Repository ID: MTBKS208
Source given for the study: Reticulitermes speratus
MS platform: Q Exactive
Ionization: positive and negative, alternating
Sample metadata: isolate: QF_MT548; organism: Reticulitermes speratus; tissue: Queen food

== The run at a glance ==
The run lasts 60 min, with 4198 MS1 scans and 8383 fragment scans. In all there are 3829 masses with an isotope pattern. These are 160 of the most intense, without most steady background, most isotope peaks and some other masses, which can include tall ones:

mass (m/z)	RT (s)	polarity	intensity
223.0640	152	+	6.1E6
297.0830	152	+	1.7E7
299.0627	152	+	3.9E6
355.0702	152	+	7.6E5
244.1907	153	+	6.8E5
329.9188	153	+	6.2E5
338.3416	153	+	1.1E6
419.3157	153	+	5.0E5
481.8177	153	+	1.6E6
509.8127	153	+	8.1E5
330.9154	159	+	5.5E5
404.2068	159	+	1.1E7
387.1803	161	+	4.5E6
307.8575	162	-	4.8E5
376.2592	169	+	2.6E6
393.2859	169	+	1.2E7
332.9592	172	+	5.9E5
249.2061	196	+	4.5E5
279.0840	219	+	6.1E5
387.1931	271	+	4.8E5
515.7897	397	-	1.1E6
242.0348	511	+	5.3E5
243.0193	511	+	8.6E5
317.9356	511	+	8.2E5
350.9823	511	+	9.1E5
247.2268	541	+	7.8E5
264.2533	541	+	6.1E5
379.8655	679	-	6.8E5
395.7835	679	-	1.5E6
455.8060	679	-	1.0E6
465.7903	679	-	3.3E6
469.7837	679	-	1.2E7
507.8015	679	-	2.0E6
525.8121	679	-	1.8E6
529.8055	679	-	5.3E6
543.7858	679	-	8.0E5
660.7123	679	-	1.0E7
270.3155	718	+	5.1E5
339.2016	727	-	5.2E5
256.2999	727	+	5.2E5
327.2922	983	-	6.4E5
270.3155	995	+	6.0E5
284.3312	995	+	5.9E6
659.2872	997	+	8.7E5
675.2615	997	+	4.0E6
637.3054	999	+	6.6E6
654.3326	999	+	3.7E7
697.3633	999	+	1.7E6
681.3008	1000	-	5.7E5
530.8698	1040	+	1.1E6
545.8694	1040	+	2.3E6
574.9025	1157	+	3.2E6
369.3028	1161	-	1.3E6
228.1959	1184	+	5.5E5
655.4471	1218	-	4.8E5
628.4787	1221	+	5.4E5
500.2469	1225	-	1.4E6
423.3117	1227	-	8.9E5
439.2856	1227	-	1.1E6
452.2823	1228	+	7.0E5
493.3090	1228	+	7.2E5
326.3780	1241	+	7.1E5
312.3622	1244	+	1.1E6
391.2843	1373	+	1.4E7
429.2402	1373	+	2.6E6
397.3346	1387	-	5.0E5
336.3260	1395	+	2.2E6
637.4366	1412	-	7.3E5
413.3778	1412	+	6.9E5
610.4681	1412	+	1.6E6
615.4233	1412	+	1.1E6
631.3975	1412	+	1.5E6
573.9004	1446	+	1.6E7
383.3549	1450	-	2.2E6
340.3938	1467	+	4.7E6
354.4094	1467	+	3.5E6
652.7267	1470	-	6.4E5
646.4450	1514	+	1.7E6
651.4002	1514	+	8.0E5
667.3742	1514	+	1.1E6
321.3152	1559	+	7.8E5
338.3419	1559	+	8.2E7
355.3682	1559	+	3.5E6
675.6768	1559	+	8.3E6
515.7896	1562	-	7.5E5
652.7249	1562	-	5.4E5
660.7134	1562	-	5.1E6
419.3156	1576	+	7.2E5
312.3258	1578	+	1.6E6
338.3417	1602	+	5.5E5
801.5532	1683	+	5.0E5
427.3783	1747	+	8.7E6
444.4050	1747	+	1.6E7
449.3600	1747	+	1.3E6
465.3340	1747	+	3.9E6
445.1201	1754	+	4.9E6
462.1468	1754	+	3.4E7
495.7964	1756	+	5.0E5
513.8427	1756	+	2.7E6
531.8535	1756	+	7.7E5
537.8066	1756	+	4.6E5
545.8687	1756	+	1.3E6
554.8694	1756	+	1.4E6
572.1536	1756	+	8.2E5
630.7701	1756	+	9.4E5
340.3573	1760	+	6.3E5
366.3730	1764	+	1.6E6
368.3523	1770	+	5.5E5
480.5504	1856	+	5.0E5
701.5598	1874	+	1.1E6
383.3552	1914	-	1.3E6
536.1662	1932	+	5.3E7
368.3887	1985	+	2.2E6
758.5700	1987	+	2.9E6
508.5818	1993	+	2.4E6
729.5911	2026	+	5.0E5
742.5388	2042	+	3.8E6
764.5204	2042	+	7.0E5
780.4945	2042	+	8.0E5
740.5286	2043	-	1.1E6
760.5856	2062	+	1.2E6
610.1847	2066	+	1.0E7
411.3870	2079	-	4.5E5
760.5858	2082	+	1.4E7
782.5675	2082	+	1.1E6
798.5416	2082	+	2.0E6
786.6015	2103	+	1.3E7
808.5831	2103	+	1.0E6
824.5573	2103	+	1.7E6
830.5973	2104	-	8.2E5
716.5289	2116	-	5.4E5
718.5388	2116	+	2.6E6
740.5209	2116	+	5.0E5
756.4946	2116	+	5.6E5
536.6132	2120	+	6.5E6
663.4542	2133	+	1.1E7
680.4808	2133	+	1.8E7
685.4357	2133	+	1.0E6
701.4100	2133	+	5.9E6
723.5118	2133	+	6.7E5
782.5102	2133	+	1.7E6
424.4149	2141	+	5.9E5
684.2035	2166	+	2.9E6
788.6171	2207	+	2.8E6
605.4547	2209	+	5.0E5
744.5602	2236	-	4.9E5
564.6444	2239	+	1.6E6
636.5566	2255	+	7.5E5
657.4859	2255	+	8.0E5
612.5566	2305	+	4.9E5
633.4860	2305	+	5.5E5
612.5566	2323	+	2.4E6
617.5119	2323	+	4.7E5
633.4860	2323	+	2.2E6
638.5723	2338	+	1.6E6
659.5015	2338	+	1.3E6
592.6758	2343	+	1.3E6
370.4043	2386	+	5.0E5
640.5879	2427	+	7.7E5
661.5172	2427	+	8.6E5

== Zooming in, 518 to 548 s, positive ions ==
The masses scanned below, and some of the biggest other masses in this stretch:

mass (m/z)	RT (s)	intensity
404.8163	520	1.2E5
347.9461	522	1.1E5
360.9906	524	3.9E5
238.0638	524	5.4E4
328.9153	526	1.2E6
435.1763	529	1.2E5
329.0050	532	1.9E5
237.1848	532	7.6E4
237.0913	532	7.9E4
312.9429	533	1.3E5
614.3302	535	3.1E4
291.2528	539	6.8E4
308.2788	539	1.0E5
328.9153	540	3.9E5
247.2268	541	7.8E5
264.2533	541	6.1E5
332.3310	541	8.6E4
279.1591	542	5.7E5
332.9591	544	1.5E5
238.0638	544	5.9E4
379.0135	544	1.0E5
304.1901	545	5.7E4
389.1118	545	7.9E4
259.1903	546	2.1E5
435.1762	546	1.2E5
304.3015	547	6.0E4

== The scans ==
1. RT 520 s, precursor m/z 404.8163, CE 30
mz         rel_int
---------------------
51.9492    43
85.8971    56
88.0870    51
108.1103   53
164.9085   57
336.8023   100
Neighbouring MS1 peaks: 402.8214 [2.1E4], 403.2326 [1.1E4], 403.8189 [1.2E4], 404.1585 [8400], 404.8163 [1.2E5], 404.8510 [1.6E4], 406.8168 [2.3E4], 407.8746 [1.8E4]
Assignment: Reads as inorganic or metal-containing ion. Estimated probability 0.65.

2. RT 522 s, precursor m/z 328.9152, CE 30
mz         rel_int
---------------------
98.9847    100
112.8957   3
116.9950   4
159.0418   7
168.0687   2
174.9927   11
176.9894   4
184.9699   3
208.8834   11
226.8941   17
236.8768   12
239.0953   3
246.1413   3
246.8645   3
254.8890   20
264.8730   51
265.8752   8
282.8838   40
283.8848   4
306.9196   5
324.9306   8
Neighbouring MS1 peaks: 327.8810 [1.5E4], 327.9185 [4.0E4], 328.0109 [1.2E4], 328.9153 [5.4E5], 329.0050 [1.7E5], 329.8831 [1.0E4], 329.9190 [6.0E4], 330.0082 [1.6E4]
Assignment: Reads as inorganic or metal-containing ion. Estimated probability 0.80.

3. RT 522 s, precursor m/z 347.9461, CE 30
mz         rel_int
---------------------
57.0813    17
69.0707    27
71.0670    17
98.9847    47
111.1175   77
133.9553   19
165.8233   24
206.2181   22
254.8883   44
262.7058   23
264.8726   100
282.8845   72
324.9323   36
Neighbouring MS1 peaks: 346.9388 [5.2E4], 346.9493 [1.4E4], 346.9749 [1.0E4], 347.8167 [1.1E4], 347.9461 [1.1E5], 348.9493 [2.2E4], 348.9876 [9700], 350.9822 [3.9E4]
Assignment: Reads as inorganic or metal-containing ion. Estimated probability 0.80.

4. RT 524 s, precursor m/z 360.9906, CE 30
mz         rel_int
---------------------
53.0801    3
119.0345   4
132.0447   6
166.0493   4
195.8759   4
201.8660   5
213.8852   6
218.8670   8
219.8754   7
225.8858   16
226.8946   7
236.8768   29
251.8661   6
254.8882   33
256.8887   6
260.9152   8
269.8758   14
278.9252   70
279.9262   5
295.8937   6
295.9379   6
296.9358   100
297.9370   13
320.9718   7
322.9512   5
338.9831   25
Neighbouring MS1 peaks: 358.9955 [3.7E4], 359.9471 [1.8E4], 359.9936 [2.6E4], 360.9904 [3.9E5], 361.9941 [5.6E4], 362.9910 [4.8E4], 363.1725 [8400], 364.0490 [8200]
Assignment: Reads as inorganic or metal-containing ion. Estimated probability 0.80.

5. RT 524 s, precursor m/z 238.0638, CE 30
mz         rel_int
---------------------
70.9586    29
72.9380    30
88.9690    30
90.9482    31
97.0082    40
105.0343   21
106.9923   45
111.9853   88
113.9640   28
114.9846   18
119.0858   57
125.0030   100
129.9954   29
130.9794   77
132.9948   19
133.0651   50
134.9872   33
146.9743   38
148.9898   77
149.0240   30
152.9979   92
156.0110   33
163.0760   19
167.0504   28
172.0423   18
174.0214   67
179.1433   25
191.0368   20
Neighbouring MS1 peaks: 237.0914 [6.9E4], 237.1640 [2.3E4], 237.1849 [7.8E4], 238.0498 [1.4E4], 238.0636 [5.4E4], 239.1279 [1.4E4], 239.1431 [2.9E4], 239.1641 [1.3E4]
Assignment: No confident formula. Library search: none.

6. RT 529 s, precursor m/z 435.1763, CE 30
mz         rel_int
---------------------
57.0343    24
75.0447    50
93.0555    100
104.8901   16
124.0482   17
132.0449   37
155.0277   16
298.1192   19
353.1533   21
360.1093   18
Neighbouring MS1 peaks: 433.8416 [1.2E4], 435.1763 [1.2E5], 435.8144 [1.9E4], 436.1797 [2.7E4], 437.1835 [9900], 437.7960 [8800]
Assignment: The ion is C21H27N2O8+. This ion alone may not settle the call. Estimated probability 0.91.
Fragment ions: m/z 57.0343 C3H5O+; m/z 75.0447 C3H7O2+; m/z 93.0555 C3H9O3+; m/z 132.0449 C8H6NO+; m/z 360.1093 C18H18NO7+ (C3H9NO lost)

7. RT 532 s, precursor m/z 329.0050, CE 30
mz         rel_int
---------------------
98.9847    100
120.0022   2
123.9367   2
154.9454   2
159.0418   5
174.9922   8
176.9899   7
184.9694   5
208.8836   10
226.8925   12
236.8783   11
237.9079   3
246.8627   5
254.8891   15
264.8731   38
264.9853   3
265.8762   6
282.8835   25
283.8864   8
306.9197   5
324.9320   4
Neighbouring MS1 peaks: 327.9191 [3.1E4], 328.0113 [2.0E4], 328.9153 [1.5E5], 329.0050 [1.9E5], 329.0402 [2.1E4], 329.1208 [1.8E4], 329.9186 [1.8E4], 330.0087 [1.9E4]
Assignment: Reads as inorganic or metal-containing ion. Estimated probability 0.80. The spectrum may be mixed.

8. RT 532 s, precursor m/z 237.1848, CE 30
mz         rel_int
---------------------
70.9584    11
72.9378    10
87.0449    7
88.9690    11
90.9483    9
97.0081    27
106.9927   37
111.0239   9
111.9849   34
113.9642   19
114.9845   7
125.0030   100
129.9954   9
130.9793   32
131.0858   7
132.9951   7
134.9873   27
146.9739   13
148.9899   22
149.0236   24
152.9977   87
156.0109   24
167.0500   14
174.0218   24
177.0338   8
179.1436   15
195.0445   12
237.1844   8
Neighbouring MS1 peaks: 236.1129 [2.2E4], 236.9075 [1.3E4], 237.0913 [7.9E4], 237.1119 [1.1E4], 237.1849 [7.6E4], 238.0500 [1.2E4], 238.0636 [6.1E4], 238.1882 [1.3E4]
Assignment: Tentative composition C15H25O2+. The call may need more than this one scan. Some main peaks are unassigned, so the spectrum may be mixed. The spectrum may be mixed.

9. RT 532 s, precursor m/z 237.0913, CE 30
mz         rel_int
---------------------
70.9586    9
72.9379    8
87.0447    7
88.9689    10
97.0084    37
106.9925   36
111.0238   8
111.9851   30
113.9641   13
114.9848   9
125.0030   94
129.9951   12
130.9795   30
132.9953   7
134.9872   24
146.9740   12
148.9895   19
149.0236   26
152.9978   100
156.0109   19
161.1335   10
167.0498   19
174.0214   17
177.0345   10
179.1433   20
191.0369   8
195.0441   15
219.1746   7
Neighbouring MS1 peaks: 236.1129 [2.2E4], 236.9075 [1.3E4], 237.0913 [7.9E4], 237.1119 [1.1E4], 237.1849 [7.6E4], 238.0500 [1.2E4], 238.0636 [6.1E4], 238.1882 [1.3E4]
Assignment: No confident formula. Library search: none. The spectrum may be mixed.

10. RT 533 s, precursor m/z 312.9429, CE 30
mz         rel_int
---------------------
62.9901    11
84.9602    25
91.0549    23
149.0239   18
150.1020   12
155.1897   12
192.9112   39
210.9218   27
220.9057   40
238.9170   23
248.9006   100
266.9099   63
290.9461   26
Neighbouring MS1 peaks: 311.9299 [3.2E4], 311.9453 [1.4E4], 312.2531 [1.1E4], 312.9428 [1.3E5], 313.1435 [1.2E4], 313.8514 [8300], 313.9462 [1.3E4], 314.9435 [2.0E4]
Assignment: Reads as inorganic or metal-containing ion. Estimated probability 0.80.

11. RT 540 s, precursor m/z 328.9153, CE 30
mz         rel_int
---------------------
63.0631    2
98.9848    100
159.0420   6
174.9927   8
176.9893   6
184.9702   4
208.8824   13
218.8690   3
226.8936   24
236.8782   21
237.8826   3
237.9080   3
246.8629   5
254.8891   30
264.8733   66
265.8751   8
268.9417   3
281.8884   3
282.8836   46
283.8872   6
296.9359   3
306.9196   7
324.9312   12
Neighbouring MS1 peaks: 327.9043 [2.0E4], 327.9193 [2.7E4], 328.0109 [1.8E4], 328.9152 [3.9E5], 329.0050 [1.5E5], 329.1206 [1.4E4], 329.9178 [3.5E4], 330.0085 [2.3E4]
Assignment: Reads as inorganic or metal-containing ion. Estimated probability 0.80.

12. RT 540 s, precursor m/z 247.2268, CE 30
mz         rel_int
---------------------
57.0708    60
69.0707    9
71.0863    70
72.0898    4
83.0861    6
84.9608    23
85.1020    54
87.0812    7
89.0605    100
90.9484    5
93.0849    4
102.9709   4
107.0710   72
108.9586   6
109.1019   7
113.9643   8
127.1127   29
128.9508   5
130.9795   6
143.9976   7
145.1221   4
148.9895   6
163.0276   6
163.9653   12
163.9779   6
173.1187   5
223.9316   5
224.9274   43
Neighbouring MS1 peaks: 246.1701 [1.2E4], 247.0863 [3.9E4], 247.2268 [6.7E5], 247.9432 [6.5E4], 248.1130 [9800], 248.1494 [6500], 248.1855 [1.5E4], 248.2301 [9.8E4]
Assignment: Tentatively 2-(2-decoxyethoxy)ethanol, CCCCCCCCCCOCCOCCO or a related isomer (C14H30O3, [M+H]+). Estimated probability 0.65. Class: Organooxygen compounds.
Fragment ions: m/z 57.0708 C4H9+ (C10H22O3 lost); m/z 69.0707 C5H9+; m/z 71.0863 C5H11+ (C9H20O3 lost); m/z 83.0861 C6H11+; m/z 85.1020 C6H13+ (C8H18O3 lost); m/z 87.0812 C5H11O+ (C9H20O2 lost); m/z 107.0710 C4H11O3+ (C10H20 lost); m/z 109.1019 C8H13+; m/z 127.1127 C8H15O+

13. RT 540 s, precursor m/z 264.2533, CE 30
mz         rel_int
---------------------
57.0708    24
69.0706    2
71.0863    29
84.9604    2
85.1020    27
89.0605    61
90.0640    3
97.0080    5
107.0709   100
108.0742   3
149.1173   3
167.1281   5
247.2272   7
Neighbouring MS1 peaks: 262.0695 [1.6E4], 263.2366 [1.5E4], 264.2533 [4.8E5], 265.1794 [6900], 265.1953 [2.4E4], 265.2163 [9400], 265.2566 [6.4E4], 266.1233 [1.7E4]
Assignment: Elutes with scan 12, and together they fit one molecule, C14H30O3, as [M+H]+ there and [M+NH4]+ here. So this ion is probably C14H34NO3+.
Fragment ions: m/z 57.0708 C4H9+; m/z 71.0863 C5H11+; m/z 85.1020 C6H13+; m/z 107.0709 C4H11O3+ (C10H23N lost); m/z 247.2272 C14H31O3+ (NH3 lost)
Ranked candidates for C14H30O3 [M+NH4]+: 2-(2-decoxyethoxy)ethanol, CCCCCCCCCCOCCOCCO 0.24; 2-[2-(8-methylnonoxy)ethoxy]ethanol, CC(C)CCCCCCCOCCOCCO 0.08; 2-[2-(7-methylnonoxy)ethoxy]ethanol, CCC(C)CCCCCCOCCOCCO 0.04; something else 0.64

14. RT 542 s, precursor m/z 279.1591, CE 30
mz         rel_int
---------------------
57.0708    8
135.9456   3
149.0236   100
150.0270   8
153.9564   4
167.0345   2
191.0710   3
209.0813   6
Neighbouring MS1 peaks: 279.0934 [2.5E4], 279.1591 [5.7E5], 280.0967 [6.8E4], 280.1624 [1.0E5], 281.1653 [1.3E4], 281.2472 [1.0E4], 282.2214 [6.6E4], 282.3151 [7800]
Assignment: Tentatively Dibutyl phthalate, CCCCOC(=O)c1ccccc1C(=O)OCCCC or a related isomer (C16H22O4, [M+H]+). Estimated probability 0.55. Class: Benzene and substituted derivatives.
Fragment ions: m/z 57.0708 C4H9+; m/z 149.0236 C8H5O3+ (C8H18O lost); m/z 209.0813 C11H13O4+ (C5H10 lost)

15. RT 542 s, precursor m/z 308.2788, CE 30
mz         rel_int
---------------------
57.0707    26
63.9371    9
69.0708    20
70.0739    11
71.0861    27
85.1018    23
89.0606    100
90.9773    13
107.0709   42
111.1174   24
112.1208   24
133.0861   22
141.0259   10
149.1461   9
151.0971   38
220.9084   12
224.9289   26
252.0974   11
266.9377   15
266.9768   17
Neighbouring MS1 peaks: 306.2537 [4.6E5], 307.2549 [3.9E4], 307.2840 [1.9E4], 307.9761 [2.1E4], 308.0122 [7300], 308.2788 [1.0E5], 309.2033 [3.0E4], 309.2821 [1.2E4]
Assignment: Tentative composition C16H38NO4+. This ion alone may not settle the call. Estimated probability 0.69.
Fragment ions: m/z 57.0707 C4H9+; m/z 69.0708 C5H9+; m/z 71.0861 C5H11+; m/z 85.1018 C6H13+; m/z 107.0709 C4H11O3+; m/z 111.1174 C8H15+; m/z 151.0971 C6H15O4+ (C10H23N lost)

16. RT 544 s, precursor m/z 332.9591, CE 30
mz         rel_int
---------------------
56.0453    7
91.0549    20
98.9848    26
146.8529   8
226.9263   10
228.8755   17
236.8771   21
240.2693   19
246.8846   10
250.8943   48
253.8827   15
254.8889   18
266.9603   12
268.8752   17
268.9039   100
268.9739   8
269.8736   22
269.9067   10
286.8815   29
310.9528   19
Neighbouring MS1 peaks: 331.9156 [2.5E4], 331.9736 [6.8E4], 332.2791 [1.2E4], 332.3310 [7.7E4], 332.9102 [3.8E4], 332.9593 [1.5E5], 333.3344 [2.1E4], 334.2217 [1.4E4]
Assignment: Reads as inorganic or metal-containing ion. Estimated probability 0.80. The spectrum may be mixed.

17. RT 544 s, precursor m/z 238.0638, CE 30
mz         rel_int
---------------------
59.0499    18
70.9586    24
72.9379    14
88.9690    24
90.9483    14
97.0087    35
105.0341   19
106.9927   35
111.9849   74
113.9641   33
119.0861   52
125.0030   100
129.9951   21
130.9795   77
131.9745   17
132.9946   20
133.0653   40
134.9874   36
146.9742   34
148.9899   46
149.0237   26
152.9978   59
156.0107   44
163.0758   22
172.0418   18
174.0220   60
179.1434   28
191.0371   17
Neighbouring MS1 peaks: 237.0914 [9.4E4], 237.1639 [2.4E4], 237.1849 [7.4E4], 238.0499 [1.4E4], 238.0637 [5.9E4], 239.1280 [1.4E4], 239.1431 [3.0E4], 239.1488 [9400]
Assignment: No confident formula. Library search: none.

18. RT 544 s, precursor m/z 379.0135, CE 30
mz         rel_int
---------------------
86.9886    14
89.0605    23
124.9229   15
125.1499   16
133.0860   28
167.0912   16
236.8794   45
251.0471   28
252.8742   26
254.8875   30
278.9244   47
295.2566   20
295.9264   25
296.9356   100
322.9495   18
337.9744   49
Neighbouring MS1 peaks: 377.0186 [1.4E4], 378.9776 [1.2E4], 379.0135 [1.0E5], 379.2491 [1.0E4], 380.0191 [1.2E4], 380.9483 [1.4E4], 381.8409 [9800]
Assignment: Reads as inorganic or metal-containing ion. Estimated probability 0.80.

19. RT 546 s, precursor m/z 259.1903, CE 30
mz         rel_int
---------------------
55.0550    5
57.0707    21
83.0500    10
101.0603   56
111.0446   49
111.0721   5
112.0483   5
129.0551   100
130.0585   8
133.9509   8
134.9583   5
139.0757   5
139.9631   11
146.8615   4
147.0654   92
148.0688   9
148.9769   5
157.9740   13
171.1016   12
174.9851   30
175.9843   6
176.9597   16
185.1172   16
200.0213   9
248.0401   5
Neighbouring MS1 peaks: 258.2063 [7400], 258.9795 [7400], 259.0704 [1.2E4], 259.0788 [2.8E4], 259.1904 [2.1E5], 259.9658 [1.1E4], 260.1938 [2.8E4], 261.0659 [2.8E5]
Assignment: Ion C14H27O4+, likely [M+H]+ of C14H26O4; structure open. Estimated probability 0.96. Class: Fatty Acyls.
Fragment ions: m/z 55.0550 C4H7+; m/z 57.0707 C4H9+; m/z 83.0500 C5H7O+ (C9H20O3 lost); m/z 101.0603 C5H9O2+ (C9H18O2 lost); m/z 111.0446 C6H7O2+; m/z 129.0551 C6H9O3+ (C8H18O lost); m/z 139.0757 C8H11O2+; m/z 147.0654 C6H11O4+ (C8H16 lost); m/z 171.1016 C9H15O3+ (C5H12O lost); m/z 185.1172 C10H17O3+ (C4H10O lost)

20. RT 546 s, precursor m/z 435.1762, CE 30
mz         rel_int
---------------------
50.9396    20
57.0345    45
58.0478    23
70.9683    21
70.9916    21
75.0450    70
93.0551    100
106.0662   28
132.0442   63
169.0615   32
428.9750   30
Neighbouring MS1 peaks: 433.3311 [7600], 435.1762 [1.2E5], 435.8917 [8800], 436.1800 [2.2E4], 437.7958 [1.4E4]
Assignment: Tentative composition C21H27N2O8+. Estimated probability 0.63.
Fragment ions: m/z 57.0345 C3H5O+; m/z 75.0450 C3H7O2+; m/z 93.0551 C3H9O3+; m/z 106.0662 C7H8N+; m/z 132.0442 C8H6NO+; m/z 169.0615 C7H9N2O3+
Ranked candidates for C21H26N2O8 [M+H]+: O=C(Nc1ccc(Cc2ccc(NC(=O)OCC(O)CO)cc2)cc1)OCC(O)CO (in silico) 0.18; something else 0.82

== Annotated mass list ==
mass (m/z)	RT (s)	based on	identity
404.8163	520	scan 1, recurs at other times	probably an inorganic or metal-containing ion (perhaps background, or a peak's tail)
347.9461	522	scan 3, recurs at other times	probably an inorganic or metal-containing ion (perhaps background, or a peak's tail)
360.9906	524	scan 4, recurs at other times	probably an inorganic or metal-containing ion (perhaps background, or a peak's tail)
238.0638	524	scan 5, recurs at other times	unassigned (perhaps background, or a peak's tail)
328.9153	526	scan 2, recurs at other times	probably an inorganic or metal-containing ion (perhaps background, or a peak's tail)
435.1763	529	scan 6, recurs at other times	probably C21H27N2O8+ (perhaps background, or a peak's tail)
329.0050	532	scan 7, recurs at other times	probably an inorganic or metal-containing ion (perhaps background, or a peak's tail)
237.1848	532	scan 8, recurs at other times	tentatively C15H25O2+ (the spectrum may be mixed) (perhaps background, or a peak's tail)
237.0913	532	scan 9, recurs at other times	unassigned (perhaps background, or a peak's tail)
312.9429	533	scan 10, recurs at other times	probably an inorganic or metal-containing ion (perhaps background, or a peak's tail)
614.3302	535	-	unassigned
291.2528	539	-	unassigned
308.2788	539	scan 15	tentatively C16H38NO4+
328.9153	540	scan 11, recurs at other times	probably an inorganic or metal-containing ion (perhaps background, or a peak's tail)
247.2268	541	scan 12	tentatively 2-(2-decoxyethoxy)ethanol or an isomer, C14H30O3 [M+H]+, usually a lab contaminant
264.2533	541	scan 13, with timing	probably [M+NH4]+ of the molecule that gives 247.2268 (tentatively 2-(2-decoxyethoxy)ethanol or an isomer), usually a lab contaminant
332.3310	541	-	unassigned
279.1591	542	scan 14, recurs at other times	tentatively Dibutyl phthalate or an isomer, C16H22O4 [M+H]+, usually a lab contaminant (perhaps background, or a peak's tail)
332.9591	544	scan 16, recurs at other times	probably an inorganic or metal-containing ion (perhaps background, or a peak's tail)
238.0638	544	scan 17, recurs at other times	unassigned (perhaps background, or a peak's tail)
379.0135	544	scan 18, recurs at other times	probably an inorganic or metal-containing ion (perhaps background, or a peak's tail)
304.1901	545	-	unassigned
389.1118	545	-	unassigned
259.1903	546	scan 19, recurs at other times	probably C14H26O4 [M+H]+ (perhaps background, or a peak's tail)
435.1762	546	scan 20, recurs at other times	tentatively C21H27N2O8+ (perhaps background, or a peak's tail)
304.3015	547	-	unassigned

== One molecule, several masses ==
- At 541 s, 2 masses probably come from one molecule, tentatively 2-(2-decoxyethoxy)ethanol or an isomer (C14H30O3), usually a lab contaminant: 247.2268 [M+H]+ and 264.2533 [M+NH4]+.